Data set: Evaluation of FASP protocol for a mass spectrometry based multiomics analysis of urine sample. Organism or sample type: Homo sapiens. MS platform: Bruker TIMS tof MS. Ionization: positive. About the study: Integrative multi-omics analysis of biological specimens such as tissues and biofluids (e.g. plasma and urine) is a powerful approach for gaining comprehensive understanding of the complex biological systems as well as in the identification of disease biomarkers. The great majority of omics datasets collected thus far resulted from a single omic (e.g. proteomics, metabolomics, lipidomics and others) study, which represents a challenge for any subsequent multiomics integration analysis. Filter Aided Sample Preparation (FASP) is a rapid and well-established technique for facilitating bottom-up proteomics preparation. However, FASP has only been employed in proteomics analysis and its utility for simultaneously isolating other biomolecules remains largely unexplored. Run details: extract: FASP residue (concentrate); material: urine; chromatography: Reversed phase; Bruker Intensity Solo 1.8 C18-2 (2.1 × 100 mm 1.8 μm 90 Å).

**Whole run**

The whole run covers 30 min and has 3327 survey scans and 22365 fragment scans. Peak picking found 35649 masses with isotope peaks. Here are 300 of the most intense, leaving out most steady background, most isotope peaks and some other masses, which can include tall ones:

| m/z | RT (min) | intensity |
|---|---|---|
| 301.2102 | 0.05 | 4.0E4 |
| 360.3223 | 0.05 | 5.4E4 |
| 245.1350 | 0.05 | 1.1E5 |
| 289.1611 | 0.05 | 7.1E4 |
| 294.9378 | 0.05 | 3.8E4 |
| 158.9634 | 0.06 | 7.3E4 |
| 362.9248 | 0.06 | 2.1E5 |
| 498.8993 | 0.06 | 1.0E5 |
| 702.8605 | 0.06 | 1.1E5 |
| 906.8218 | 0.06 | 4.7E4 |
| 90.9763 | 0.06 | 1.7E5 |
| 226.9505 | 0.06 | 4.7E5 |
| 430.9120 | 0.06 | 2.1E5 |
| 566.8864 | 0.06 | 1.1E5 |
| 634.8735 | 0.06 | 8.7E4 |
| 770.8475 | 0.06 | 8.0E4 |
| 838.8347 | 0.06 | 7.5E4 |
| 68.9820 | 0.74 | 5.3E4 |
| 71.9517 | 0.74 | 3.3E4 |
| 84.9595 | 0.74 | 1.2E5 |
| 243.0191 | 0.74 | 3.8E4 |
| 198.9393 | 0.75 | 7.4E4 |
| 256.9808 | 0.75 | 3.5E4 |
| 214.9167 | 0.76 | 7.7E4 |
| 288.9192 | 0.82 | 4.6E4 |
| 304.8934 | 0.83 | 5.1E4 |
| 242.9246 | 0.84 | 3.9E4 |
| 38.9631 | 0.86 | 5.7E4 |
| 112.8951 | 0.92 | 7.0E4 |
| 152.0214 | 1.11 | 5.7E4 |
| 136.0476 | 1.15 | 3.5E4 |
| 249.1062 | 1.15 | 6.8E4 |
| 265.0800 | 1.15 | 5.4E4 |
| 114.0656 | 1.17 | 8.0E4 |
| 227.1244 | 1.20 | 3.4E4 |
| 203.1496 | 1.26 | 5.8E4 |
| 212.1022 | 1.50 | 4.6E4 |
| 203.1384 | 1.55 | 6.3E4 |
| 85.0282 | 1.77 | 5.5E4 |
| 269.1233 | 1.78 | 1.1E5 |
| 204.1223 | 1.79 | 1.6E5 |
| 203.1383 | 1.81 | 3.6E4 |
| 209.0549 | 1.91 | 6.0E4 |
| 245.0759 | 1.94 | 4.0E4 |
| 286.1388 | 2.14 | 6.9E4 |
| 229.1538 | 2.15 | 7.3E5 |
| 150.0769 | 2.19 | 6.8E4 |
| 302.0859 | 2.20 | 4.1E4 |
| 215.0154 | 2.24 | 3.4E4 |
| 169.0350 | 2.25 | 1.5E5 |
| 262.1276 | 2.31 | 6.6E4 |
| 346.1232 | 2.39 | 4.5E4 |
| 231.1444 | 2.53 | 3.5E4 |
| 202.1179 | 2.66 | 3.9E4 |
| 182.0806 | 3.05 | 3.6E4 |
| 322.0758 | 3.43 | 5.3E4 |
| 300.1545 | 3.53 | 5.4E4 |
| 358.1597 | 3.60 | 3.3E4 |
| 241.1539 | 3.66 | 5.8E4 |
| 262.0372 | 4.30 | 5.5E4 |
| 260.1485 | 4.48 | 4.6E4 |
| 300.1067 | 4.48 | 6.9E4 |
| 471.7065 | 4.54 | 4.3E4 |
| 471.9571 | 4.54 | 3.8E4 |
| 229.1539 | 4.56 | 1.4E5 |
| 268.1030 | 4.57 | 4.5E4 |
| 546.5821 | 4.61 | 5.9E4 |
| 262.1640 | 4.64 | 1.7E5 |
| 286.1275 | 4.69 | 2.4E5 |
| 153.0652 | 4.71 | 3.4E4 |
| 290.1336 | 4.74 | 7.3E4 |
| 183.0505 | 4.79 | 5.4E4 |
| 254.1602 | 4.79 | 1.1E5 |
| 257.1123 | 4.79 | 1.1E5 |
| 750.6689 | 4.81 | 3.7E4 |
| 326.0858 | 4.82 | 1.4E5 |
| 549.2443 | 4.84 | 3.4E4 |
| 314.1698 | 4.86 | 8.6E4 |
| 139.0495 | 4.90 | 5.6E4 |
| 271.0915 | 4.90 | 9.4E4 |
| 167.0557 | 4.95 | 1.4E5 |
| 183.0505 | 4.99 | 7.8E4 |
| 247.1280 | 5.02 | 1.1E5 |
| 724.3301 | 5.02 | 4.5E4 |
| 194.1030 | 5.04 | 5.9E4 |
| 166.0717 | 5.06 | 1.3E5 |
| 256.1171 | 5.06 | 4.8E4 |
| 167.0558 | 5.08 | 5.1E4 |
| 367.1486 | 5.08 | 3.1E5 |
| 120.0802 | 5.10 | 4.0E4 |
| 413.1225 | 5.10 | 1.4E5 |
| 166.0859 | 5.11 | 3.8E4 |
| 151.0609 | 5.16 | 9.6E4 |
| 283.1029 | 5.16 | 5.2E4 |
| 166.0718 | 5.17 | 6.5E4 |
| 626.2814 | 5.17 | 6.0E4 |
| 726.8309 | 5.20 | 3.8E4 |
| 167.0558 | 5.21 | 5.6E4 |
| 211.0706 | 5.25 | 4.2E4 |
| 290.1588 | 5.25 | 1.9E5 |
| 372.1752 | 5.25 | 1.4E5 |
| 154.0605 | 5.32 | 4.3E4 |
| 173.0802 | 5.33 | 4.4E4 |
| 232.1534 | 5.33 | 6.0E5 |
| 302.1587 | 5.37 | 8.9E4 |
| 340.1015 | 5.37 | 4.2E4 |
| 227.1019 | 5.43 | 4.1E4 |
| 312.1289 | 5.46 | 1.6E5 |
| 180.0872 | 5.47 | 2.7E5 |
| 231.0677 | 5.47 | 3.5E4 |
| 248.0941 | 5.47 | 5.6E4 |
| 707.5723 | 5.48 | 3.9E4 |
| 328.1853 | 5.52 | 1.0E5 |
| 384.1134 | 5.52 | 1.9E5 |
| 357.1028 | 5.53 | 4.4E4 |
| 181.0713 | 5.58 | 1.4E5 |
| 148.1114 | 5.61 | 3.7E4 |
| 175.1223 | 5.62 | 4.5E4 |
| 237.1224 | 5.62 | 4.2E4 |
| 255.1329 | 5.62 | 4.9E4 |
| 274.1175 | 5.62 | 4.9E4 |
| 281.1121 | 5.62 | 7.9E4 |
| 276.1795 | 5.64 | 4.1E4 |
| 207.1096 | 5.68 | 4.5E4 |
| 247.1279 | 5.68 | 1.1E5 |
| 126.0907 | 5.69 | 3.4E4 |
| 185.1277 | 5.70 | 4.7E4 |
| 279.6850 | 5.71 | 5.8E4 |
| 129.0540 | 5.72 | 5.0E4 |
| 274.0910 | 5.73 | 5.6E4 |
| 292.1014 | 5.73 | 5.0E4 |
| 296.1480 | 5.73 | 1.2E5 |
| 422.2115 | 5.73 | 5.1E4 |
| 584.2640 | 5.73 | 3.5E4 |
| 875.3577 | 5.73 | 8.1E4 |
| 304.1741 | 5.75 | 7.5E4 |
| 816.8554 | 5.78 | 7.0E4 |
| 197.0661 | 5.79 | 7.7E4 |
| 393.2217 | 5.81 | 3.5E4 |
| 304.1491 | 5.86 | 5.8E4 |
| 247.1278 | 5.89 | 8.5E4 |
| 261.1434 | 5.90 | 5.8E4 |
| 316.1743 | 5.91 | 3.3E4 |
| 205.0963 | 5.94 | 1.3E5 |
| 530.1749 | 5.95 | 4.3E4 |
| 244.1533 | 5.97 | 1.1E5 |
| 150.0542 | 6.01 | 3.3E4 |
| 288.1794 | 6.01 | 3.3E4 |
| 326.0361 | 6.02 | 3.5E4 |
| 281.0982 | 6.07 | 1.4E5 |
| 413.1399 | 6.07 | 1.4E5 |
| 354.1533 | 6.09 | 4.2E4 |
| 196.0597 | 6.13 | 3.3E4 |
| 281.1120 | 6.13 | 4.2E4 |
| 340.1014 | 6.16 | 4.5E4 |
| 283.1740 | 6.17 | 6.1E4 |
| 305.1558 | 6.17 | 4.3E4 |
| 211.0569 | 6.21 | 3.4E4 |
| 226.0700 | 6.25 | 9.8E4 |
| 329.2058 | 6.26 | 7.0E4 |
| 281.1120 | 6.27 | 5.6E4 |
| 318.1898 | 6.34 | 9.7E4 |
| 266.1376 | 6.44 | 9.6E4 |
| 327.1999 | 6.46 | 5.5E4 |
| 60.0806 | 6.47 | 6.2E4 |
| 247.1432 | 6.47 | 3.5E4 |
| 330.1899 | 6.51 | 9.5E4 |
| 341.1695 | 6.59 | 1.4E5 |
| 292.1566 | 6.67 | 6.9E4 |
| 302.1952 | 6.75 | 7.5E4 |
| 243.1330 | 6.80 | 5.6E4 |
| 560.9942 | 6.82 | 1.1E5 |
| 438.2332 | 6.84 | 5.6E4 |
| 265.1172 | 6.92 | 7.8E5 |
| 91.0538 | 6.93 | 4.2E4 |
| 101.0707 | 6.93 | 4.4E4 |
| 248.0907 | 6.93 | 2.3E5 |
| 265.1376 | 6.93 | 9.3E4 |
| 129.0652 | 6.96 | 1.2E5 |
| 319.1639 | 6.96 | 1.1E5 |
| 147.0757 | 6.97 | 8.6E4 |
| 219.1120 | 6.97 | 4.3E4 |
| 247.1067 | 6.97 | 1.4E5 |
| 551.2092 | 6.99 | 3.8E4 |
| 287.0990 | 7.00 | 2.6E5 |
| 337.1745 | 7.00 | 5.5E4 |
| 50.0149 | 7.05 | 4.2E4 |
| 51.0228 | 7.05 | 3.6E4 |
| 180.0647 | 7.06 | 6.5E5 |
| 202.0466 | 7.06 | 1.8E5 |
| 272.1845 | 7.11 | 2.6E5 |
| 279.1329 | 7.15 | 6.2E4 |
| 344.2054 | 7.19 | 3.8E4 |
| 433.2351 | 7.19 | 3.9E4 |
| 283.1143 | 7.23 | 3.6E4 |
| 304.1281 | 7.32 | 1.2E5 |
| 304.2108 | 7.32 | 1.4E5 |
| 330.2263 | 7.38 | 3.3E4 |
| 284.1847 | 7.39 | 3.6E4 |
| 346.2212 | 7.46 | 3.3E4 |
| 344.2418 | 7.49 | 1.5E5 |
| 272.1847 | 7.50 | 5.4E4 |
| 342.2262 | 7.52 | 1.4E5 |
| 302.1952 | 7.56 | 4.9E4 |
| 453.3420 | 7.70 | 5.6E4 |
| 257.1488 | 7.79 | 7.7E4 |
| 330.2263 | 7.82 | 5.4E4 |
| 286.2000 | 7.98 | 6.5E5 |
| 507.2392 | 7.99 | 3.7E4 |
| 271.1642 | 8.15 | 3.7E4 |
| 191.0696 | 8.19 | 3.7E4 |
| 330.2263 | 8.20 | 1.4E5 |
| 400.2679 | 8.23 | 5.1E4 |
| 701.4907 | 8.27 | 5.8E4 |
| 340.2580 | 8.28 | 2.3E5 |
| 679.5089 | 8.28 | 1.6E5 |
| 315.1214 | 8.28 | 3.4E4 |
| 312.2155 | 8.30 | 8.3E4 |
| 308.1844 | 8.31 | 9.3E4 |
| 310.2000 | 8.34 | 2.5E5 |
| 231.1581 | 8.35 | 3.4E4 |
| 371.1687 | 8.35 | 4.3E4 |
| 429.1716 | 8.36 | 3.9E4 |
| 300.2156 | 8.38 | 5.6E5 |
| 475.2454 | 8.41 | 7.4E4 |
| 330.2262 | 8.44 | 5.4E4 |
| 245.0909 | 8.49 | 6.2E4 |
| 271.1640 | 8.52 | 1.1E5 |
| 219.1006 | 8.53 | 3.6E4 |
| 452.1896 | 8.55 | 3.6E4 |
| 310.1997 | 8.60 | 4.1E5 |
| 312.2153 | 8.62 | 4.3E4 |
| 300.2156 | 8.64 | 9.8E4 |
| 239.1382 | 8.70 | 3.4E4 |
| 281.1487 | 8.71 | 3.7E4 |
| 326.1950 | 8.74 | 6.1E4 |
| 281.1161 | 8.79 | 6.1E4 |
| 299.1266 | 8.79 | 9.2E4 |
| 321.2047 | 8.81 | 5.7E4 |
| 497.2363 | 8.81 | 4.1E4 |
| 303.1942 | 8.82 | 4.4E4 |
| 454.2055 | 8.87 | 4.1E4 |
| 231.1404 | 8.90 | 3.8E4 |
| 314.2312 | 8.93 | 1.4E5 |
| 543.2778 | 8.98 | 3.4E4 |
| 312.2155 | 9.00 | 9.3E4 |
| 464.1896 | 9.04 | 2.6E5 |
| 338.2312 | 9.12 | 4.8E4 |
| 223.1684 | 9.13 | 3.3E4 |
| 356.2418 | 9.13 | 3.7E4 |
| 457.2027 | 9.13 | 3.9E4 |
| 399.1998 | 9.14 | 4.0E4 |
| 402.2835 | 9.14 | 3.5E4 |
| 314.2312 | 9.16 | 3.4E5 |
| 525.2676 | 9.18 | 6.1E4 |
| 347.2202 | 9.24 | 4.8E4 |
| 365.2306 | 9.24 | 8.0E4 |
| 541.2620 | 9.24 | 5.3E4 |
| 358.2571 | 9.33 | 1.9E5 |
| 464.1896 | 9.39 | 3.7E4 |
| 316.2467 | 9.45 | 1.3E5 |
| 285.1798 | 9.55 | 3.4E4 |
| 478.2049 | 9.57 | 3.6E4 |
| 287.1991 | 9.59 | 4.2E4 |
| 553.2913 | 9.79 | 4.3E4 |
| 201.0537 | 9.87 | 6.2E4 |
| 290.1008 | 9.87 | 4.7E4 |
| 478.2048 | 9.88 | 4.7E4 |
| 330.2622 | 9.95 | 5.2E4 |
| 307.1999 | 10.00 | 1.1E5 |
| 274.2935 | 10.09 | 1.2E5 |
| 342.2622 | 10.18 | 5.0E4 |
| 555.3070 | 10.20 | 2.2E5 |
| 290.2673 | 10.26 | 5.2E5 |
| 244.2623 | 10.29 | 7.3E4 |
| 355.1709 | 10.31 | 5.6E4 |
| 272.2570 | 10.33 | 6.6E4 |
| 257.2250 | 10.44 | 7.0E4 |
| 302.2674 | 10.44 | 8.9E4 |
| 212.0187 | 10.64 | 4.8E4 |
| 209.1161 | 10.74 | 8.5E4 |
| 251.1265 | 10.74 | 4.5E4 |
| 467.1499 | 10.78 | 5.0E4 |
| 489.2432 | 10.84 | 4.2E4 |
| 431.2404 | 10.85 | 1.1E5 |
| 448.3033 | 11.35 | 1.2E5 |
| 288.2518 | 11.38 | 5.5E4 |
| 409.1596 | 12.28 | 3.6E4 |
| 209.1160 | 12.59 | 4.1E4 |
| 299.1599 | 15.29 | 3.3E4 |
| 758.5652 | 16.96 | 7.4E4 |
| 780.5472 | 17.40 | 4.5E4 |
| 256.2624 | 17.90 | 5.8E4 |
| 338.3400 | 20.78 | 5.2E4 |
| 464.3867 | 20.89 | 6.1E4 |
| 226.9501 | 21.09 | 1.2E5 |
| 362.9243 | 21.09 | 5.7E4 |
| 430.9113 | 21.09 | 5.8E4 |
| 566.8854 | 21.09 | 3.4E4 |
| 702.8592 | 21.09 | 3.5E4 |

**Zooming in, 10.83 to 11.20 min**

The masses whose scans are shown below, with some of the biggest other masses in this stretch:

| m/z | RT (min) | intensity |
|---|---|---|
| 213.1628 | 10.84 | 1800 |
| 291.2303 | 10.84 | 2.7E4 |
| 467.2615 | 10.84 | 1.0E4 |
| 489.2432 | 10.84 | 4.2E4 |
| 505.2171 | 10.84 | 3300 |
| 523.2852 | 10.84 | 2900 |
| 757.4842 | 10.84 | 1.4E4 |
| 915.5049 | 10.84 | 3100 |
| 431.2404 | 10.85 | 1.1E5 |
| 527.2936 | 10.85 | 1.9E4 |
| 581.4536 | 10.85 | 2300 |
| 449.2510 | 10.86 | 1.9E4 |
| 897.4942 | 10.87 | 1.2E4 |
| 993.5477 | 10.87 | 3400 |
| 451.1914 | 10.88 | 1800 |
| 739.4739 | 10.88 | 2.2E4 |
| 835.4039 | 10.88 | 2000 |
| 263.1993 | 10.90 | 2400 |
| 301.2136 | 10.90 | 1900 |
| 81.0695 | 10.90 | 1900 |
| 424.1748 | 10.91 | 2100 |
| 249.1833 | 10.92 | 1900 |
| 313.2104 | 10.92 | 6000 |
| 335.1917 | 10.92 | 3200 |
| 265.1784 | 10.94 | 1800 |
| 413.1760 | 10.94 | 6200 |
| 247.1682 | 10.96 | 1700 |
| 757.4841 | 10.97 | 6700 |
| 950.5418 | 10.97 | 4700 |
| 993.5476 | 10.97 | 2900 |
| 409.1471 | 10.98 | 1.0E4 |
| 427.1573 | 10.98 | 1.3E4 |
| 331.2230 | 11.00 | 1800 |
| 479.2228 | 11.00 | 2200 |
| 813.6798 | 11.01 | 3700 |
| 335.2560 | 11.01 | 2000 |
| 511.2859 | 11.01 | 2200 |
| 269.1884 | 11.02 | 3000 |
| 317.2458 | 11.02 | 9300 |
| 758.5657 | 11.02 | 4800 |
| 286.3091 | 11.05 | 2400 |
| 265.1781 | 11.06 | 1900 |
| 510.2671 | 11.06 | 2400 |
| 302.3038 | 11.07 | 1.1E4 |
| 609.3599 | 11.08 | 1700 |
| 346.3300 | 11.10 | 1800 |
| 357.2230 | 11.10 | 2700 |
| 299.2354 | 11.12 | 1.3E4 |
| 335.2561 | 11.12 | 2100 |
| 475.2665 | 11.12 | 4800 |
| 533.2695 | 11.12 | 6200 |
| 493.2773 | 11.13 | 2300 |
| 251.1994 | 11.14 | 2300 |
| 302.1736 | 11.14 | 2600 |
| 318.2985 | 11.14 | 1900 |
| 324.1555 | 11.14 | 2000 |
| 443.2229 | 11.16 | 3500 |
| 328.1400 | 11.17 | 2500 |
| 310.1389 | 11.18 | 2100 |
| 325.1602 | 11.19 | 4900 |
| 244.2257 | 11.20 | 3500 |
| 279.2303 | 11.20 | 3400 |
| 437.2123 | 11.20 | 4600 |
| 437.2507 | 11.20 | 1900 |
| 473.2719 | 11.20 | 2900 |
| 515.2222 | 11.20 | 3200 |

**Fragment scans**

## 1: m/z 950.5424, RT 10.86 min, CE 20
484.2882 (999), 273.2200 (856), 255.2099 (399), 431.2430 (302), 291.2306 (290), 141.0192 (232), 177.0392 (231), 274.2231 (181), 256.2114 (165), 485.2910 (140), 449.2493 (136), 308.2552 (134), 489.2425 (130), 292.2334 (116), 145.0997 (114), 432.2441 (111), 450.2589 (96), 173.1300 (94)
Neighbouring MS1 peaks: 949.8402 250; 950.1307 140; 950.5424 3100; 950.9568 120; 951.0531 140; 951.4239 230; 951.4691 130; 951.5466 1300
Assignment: [2M+NH4]+ of C25H38O8; a weak lead is Androsterone glucuronide, CC12CCC3C(CCC4CC(OC5OC(C(=O)O)C(O)C(O)C5O)CCC43C)C1CCC2=O or something close to it. Another ion of the same compound would help confirm this.
Peaks:
- 145.0997: C11H13+
- 177.0392: C6H9O6+
- 255.2099: C19H27+
- 273.2200: C19H29O+
- 291.2306: C19H31O2+
- 431.2430: C28H33NO3+•
- 484.2882: C25H42NO8+
- 489.2425: C37H31N+•

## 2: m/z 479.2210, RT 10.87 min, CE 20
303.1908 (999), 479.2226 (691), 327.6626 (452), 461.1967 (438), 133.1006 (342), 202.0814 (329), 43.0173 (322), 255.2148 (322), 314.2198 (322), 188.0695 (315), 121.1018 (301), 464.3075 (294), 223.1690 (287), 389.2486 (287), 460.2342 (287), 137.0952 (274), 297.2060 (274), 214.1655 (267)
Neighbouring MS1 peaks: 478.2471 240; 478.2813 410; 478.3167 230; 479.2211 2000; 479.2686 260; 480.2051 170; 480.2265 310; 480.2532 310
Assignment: Composition C20H35N2O11+; not identified further. Another ion of the same compound would help confirm this.

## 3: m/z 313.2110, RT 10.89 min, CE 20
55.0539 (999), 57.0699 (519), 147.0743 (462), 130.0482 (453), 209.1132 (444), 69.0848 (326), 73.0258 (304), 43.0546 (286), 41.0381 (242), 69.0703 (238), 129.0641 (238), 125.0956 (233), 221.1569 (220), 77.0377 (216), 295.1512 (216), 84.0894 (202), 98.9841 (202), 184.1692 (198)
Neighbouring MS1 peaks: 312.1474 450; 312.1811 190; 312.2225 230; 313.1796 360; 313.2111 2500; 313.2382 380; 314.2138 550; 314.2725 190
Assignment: Best ion formula, uncertain: C19H30NaO2+. Another ion of the same compound would help confirm this.

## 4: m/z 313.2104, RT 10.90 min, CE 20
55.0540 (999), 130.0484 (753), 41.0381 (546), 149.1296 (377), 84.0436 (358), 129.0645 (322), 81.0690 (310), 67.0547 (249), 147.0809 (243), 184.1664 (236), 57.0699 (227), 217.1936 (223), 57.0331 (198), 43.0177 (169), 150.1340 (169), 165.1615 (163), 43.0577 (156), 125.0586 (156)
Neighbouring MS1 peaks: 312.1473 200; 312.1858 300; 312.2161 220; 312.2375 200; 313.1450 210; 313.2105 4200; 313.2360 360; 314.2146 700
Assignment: C16H29N2O4+; most likely C16H28N2O4 as [M+H]+. No structure assigned. Likely class: Carboxylic acids and derivatives.
Peaks:
- 41.0381: C3H5+
- 43.0177: C2H3O+
- 55.0540: C4H7+
- 57.0331: C3H5O+
- 57.0699: C4H9+
- 67.0547: C5H7+
- 81.0690: C6H9+
- 84.0436: C4H6NO+
- 125.0586: C7H9O2+
- 129.0645: C5H9N2O2+
- 130.0484: C5H8NO3+

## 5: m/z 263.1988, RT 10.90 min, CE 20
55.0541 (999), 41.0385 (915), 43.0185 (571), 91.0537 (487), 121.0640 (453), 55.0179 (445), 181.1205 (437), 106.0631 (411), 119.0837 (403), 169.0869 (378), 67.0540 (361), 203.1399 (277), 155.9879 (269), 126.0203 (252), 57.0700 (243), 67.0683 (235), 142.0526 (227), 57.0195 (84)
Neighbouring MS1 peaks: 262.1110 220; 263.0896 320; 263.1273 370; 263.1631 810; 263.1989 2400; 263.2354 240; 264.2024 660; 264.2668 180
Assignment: Best ion formula, uncertain: C17H27O2+. This scan alone may not settle the call.
Peaks:
- 41.0385: C3H5+
- 43.0185: C2H3O+
- 55.0179: C3H3O+
- 55.0541: C4H7+
- 57.0700: C4H9+
- 67.0540: C5H7+
- 91.0537: C7H7+
- 121.0640: C8H9O+

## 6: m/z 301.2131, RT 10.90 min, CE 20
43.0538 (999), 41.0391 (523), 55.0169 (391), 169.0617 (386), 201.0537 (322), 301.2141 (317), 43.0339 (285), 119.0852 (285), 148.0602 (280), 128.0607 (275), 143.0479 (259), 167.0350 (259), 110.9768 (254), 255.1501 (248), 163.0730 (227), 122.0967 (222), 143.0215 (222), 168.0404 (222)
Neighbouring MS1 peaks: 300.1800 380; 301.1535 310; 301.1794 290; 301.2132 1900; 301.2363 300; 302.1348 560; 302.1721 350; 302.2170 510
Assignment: By mass alone: 148.0602 C5H10NO4+, 119.0852 C9H11+, 43.0538 C3H7+.

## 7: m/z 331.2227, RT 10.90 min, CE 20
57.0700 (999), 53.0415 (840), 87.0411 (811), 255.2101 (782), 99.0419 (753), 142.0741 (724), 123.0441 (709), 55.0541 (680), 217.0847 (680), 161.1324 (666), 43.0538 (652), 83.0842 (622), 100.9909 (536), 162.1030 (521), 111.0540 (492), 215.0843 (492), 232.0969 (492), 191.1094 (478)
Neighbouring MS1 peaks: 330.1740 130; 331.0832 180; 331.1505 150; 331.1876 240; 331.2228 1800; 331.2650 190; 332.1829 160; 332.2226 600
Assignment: Best ion formula, uncertain: C16H31N2O5+. Another ion of the same compound would help confirm this. Some main peaks are unassigned, so the spectrum may be mixed.

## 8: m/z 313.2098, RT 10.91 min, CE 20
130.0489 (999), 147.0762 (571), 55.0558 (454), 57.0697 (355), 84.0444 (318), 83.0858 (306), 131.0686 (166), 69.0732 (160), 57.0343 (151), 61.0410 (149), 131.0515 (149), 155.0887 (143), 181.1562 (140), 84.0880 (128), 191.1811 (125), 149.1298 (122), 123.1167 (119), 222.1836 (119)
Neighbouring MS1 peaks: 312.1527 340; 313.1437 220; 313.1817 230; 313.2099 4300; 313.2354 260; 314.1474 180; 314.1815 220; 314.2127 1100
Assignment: Best ion formula, uncertain: C16H29N2O4+. This scan alone may not settle the call.
Peaks:
- 57.0343: C3H5O+
- 57.0697: C4H9+
- 83.0858: C6H11+
- 84.0444: C4H6NO+
- 123.1167: C9H15+
- 130.0489: C5H8NO3+
- 147.0762: C5H11N2O3+
- 222.1836: C14H24NO+

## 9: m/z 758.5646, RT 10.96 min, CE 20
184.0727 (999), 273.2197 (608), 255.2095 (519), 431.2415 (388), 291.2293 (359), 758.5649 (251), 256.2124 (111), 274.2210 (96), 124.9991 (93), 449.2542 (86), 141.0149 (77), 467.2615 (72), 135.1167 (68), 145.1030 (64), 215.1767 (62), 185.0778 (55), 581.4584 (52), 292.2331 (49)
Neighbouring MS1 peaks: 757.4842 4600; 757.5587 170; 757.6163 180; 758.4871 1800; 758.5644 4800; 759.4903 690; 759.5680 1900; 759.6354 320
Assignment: PC 34:2, C42H80NO8P, [M+H]+; phosphatidylcholine by its class-specific fragments. Sum composition; the individual chains are not resolved.
Peaks:
- 124.9991: C2H6O4P+
- 135.1167: C10H15+
- 184.0727: C5H15NO4P+
- 255.2095: C19H27+
- 273.2197: C19H29O+
- 431.2415: C21H38NO6P+•
- 758.5649: precursor

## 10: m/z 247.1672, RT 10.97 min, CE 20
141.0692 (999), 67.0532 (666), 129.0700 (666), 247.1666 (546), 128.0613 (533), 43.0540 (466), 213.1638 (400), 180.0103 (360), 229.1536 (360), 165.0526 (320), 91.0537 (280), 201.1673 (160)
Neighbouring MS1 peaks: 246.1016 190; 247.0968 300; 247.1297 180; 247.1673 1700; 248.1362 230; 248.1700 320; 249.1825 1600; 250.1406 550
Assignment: By mass alone: 91.0537 C7H7+, 43.0540 C3H7+.

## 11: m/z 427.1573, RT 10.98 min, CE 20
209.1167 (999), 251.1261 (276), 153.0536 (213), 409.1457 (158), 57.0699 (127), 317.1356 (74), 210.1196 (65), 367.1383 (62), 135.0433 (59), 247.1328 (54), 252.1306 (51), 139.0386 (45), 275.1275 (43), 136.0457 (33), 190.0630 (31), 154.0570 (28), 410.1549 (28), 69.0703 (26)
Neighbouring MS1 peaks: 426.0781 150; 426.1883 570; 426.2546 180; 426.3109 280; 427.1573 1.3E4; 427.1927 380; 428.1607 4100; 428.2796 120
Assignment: Composition C20H27O10+; not identified further.
Peaks:
- 57.0699: C4H9+
- 135.0433: C8H7O2+
- 139.0386: C7H7O3+
- 153.0536: C8H9O3+
- 209.1167: C12H17O3+
- 247.1328: C15H19O3+
- 251.1261: C14H19O4+
- 275.1275: C16H19O4+
- 367.1383: C18H23O8+

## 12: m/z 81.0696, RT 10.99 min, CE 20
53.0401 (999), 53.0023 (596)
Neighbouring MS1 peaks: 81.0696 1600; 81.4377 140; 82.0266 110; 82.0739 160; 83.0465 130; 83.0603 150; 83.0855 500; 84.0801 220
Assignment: Elutes with scan 4, whose fragments include this mass, so it may be a piece formed before the scan. From this scan alone: Composition C6H9+; not identified further. May be an in-source fragment. Some main peaks are unassigned, so the spectrum may be mixed.

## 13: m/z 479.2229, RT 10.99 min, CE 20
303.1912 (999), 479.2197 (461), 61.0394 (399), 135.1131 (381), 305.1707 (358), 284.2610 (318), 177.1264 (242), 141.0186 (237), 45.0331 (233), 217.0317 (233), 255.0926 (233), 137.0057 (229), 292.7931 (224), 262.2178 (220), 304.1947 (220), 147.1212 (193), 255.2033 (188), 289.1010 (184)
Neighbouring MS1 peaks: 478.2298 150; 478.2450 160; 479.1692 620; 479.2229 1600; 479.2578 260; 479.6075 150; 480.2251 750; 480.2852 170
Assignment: Mass differences fit C6H8O6 to 303.1912. By mass alone: 45.0331 C2H5O+.

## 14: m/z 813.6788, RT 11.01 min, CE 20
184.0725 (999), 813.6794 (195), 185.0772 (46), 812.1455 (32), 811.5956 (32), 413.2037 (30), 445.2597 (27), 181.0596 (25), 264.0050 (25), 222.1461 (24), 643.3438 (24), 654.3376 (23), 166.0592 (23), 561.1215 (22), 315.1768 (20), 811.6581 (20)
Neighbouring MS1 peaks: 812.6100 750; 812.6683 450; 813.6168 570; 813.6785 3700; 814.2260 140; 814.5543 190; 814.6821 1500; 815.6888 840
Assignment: sphingomyelin; SM 42:2;O2; C47H93N2O6P; [M+H]+. Only the total of carbons and double bonds is known.
Peaks:
- 184.0725: C5H15NO4P+
- 813.6794: precursor

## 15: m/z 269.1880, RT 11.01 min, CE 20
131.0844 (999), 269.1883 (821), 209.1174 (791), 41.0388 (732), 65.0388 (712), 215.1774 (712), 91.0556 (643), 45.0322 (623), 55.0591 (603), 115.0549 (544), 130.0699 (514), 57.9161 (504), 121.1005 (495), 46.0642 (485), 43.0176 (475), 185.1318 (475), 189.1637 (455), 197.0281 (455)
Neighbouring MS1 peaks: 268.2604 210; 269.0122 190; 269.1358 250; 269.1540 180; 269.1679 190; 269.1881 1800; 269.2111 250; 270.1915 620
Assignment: Best ion formula, uncertain: C19H25O+. This scan alone may not settle the call.

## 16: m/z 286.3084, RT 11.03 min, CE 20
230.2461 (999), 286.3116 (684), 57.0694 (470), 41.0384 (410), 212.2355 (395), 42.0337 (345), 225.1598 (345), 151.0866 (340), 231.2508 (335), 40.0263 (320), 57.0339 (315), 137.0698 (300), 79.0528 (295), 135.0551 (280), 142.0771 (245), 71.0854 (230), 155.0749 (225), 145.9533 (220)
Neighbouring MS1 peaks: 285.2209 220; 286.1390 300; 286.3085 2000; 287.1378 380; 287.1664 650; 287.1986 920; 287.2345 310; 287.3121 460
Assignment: Mass differences fit C4H8 to 230.2461. By mass alone: 71.0854 C5H11+, 57.0694 C4H9+, 57.0339 C3H5O+, 42.0337 C2H4N+, 41.0384 C3H5+. Formula candidates: C18H40NO+, score 0.26.

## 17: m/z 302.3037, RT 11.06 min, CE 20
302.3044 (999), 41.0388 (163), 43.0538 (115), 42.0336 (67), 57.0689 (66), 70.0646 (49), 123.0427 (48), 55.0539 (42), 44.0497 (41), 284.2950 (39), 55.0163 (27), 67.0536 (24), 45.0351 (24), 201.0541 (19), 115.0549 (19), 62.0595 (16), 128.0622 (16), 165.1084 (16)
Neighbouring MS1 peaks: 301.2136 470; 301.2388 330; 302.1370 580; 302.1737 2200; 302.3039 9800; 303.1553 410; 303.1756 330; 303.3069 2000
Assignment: Composition C18H40NO2+; not identified further.
Peaks:
- 41.0388: C3H5+
- 42.0336: C2H4N+
- 43.0538: C3H7+
- 44.0497: C2H6N+
- 55.0539: C4H7+
- 57.0689: C4H9+
- 62.0595: C2H8NO+
- 67.0536: C5H7+
- 70.0646: C4H8N+
- 302.3044: precursor

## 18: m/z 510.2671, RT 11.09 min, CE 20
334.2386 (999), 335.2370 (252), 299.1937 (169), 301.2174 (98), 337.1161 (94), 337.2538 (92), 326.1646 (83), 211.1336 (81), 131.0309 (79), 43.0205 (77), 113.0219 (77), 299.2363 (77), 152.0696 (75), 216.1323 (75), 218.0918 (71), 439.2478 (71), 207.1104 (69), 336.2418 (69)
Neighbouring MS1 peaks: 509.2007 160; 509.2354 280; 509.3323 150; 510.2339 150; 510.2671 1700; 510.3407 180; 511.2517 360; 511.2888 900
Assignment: Best ion formula, uncertain: C26H40NO9+. This scan alone may not settle the call.

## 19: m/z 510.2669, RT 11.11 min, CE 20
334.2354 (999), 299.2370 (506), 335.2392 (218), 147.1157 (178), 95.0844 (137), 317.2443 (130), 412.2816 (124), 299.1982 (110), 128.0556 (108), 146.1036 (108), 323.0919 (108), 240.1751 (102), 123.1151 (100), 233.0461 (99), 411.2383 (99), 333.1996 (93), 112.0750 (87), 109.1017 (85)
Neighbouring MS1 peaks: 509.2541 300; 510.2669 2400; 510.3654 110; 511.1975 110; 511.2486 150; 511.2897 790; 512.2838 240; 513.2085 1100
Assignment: Best ion formula, uncertain: C26H40NO9+.
Peaks:
- 95.0844: C7H11+
- 109.1017: C8H13+
- 112.0750: C6H10NO+
- 147.1157: C11H15+
- 299.1982: C20H27O2+
- 334.2354: C20H32NO3+
- 412.2816: C23H40O6+•

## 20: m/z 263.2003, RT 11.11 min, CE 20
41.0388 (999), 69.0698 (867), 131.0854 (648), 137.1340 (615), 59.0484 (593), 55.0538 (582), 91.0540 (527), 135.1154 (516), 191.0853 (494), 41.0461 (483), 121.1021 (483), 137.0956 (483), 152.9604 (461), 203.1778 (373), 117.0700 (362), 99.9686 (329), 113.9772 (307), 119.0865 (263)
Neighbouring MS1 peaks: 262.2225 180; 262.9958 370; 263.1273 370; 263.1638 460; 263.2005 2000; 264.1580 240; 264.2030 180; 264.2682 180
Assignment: Best ion formula, uncertain: C17H27O2+. This scan alone may not settle the call.
Peaks:
- 41.0388: C3H5+
- 55.0538: C4H7+
- 59.0484: C3H7O+
- 69.0698: C5H9+
- 91.0540: C7H7+
- 117.0700: C9H9+
- 131.0854: C10H11+
- 135.1154: C10H15+
- 137.0956: C9H13O+
- 203.1778: C15H23+

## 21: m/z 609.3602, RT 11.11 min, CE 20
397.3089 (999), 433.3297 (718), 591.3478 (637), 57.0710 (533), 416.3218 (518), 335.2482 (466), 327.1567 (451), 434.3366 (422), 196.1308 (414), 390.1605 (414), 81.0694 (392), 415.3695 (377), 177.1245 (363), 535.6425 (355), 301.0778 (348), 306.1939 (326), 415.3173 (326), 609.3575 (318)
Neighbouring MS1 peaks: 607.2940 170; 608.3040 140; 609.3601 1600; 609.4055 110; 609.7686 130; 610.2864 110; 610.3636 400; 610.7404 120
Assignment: Best ion formula, uncertain: C33H53O10+. This scan alone may not settle the call. Some main peaks are unassigned, so the spectrum may be mixed.

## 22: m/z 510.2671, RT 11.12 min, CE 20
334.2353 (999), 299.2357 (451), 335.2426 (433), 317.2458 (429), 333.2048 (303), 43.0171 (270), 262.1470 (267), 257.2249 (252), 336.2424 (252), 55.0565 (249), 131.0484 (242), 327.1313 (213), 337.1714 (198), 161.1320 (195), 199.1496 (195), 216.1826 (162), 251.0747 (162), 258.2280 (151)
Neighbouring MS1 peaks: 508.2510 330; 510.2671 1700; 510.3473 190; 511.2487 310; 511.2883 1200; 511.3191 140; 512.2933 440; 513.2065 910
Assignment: Best ion formula, uncertain: C26H40NO9+.
Peaks:
- 43.0171: C2H3O+
- 131.0484: C9H7O+
- 161.1320: C12H17+
- 251.0747: C9H15O8+
- 257.2249: C19H29+
- 299.2357: C21H31O+
- 317.2458: C21H33O2+
- 333.2048: C20H29O4+
- 334.2353: C20H32NO3+
- 335.2426: C17H35O6+
- 336.2424: C24H32O+•

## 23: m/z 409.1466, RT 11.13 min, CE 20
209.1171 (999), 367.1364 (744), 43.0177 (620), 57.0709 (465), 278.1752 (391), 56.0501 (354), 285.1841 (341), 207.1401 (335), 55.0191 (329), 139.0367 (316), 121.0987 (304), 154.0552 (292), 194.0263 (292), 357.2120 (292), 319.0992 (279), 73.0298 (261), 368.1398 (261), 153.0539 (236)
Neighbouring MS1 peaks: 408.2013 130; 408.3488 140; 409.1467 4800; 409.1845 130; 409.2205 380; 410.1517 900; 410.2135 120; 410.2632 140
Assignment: Mass differences fit C2H2O to 367.1364. By mass alone: 153.0539 C8H9O3+, 43.0177 C2H3O+.

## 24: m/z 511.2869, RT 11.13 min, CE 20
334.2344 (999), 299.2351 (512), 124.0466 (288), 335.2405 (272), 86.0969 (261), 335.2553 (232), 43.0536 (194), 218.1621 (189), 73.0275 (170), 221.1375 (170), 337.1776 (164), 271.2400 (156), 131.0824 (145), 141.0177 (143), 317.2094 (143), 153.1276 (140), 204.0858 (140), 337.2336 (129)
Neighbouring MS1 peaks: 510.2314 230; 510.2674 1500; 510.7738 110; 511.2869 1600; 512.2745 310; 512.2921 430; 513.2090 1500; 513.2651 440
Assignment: Mass differences fit C6H8O6 to 335.2553. By mass alone: 141.0177 C6H5O4+, 73.0275 C3H5O2+, 43.0536 C3H7+.

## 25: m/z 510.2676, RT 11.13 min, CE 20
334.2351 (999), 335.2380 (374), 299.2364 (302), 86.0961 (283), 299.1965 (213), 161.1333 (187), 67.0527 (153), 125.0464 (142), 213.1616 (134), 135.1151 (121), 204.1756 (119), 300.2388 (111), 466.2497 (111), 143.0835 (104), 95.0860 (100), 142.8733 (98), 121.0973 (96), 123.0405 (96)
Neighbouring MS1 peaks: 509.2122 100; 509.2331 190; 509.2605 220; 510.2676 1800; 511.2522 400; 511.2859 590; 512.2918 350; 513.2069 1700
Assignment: C26H40NO9+; most likely C26H39NO9 as [M+H]+. No structure assigned.
Peaks:
- 86.0961: C5H12N+
- 95.0860: C7H11+
- 125.0464: C6H7NO2+•
- 299.2364: C21H31O+
- 334.2351: C20H32NO3+

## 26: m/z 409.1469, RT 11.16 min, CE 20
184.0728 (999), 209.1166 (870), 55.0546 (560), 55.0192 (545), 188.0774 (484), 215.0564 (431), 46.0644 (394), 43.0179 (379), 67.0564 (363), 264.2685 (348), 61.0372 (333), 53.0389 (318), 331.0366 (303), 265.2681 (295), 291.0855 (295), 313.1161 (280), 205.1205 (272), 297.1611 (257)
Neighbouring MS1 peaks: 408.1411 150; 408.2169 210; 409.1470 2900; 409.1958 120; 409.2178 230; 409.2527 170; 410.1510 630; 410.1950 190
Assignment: By mass alone: 55.0546 C4H7+, 53.0389 C4H5+, 46.0644 C2H8N+, 43.0179 C2H3O+.

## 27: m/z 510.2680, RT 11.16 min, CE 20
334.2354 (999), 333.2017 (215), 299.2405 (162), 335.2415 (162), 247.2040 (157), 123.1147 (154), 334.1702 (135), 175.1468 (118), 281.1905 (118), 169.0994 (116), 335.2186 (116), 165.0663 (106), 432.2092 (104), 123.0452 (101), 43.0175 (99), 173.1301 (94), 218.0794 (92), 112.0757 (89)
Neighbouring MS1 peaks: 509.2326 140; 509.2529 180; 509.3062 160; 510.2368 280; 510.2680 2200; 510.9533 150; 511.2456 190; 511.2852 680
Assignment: Best ion formula, uncertain: C26H40NO9+. This scan alone may not settle the call.

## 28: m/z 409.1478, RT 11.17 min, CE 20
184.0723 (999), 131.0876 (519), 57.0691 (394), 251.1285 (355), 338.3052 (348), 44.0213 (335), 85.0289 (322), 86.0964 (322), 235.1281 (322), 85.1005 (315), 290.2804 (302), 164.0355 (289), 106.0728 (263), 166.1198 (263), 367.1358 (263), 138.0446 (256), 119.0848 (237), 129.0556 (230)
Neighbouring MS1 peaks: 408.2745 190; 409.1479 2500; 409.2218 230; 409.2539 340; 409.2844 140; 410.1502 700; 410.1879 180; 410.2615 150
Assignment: By mass alone: 119.0848 C9H11+, 86.0964 C5H12N+, 85.1005 C6H13+, 57.0691 C4H9+.

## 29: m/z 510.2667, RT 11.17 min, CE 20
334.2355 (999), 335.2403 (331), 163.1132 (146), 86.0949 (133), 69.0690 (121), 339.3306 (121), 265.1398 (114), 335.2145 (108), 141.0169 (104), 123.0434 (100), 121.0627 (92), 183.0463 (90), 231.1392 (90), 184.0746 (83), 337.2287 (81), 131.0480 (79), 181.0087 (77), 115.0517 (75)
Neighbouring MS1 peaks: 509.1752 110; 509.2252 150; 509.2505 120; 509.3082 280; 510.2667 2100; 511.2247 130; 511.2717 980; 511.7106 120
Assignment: Best ion formula, uncertain: C26H40NO9+.
Peaks:
- 69.0690: C5H9+
- 123.0434: C7H7O2+
- 131.0480: C9H7O+
- 141.0169: C6H5O4+
- 184.0746: C12H10NO+
- 334.2355: C20H32NO3+

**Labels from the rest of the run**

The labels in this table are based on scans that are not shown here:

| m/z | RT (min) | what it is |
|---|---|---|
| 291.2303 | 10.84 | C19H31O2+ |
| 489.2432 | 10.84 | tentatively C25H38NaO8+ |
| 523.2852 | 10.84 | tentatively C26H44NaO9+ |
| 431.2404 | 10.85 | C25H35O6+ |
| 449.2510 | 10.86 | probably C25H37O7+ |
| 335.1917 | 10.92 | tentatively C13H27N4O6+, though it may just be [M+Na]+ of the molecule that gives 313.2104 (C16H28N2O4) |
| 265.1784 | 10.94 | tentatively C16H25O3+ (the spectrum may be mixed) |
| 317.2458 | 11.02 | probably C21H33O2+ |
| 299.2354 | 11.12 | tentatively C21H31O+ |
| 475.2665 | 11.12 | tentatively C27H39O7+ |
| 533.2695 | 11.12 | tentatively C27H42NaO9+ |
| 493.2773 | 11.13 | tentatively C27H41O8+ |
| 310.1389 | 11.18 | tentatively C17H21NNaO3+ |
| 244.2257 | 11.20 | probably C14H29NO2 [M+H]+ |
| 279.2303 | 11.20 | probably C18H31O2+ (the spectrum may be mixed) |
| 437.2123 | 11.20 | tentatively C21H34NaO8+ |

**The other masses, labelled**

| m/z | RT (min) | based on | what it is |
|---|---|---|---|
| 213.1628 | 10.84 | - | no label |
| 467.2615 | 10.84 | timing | probably [M+H]+ of the molecule that gives 489.2432 (tentatively C25H38O8) |
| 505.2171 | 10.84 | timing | probably [M+K]+ of the molecule that gives 489.2432 (tentatively C25H38O8) |
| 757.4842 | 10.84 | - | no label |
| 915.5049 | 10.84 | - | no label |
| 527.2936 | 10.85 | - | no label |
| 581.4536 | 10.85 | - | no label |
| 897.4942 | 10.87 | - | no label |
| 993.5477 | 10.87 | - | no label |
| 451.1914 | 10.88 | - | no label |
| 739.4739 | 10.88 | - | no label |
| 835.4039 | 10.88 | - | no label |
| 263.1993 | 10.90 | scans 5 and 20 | tentatively C17H27O2+ |
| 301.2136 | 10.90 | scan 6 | no label |
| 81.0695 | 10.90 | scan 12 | probably C6H9+ (the spectrum may be mixed) |
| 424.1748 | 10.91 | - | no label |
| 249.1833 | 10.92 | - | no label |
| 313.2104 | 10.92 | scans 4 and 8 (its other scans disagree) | probably C16H28N2O4 [M+H]+ |
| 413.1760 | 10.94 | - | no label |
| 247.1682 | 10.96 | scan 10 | no label |
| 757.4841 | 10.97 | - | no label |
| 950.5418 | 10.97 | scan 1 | tentatively Androsterone glucuronide or an isomer, C25H38O8 [2M+NH4]+ |
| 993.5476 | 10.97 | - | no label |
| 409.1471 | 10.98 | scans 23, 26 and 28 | no label |
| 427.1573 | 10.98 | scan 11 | C20H27O10+ |
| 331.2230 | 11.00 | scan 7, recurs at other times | tentatively C16H31N2O5+ (the spectrum may be mixed) (perhaps background, or a peak's tail) |
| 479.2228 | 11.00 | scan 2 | probably C20H35N2O11+ |
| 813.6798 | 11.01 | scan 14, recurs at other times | SM 42:2;O2, C47H93N2O6P [M+H]+ (perhaps background, or a peak's tail) |
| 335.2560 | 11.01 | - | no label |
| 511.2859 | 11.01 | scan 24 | no label |
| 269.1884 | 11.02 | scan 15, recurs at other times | tentatively C19H25O+ (perhaps background, or a peak's tail) |
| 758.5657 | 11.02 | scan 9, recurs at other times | PC 34:2, C42H80NO8P [M+H]+ (perhaps background, or a peak's tail) |
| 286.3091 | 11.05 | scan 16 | no label |
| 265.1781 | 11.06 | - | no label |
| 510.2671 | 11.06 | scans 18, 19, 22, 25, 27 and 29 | probably C26H39NO9 [M+H]+ |
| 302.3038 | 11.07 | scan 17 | C18H40NO2+ |
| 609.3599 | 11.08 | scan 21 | tentatively C33H53O10+ (the spectrum may be mixed) |
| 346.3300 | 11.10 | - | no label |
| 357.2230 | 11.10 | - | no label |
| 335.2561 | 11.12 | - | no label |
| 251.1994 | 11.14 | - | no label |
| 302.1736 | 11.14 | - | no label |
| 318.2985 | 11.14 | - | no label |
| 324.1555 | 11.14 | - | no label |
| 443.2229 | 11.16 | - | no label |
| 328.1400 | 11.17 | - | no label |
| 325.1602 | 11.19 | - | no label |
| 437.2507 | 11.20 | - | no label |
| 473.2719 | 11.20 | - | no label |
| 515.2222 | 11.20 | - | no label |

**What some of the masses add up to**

- At 10.84 min, 3 masses probably come from one molecule, C25H38O8: 489.2432 [M+Na]+, 467.2615 [M+H]+ and 505.2171 [M+K]+.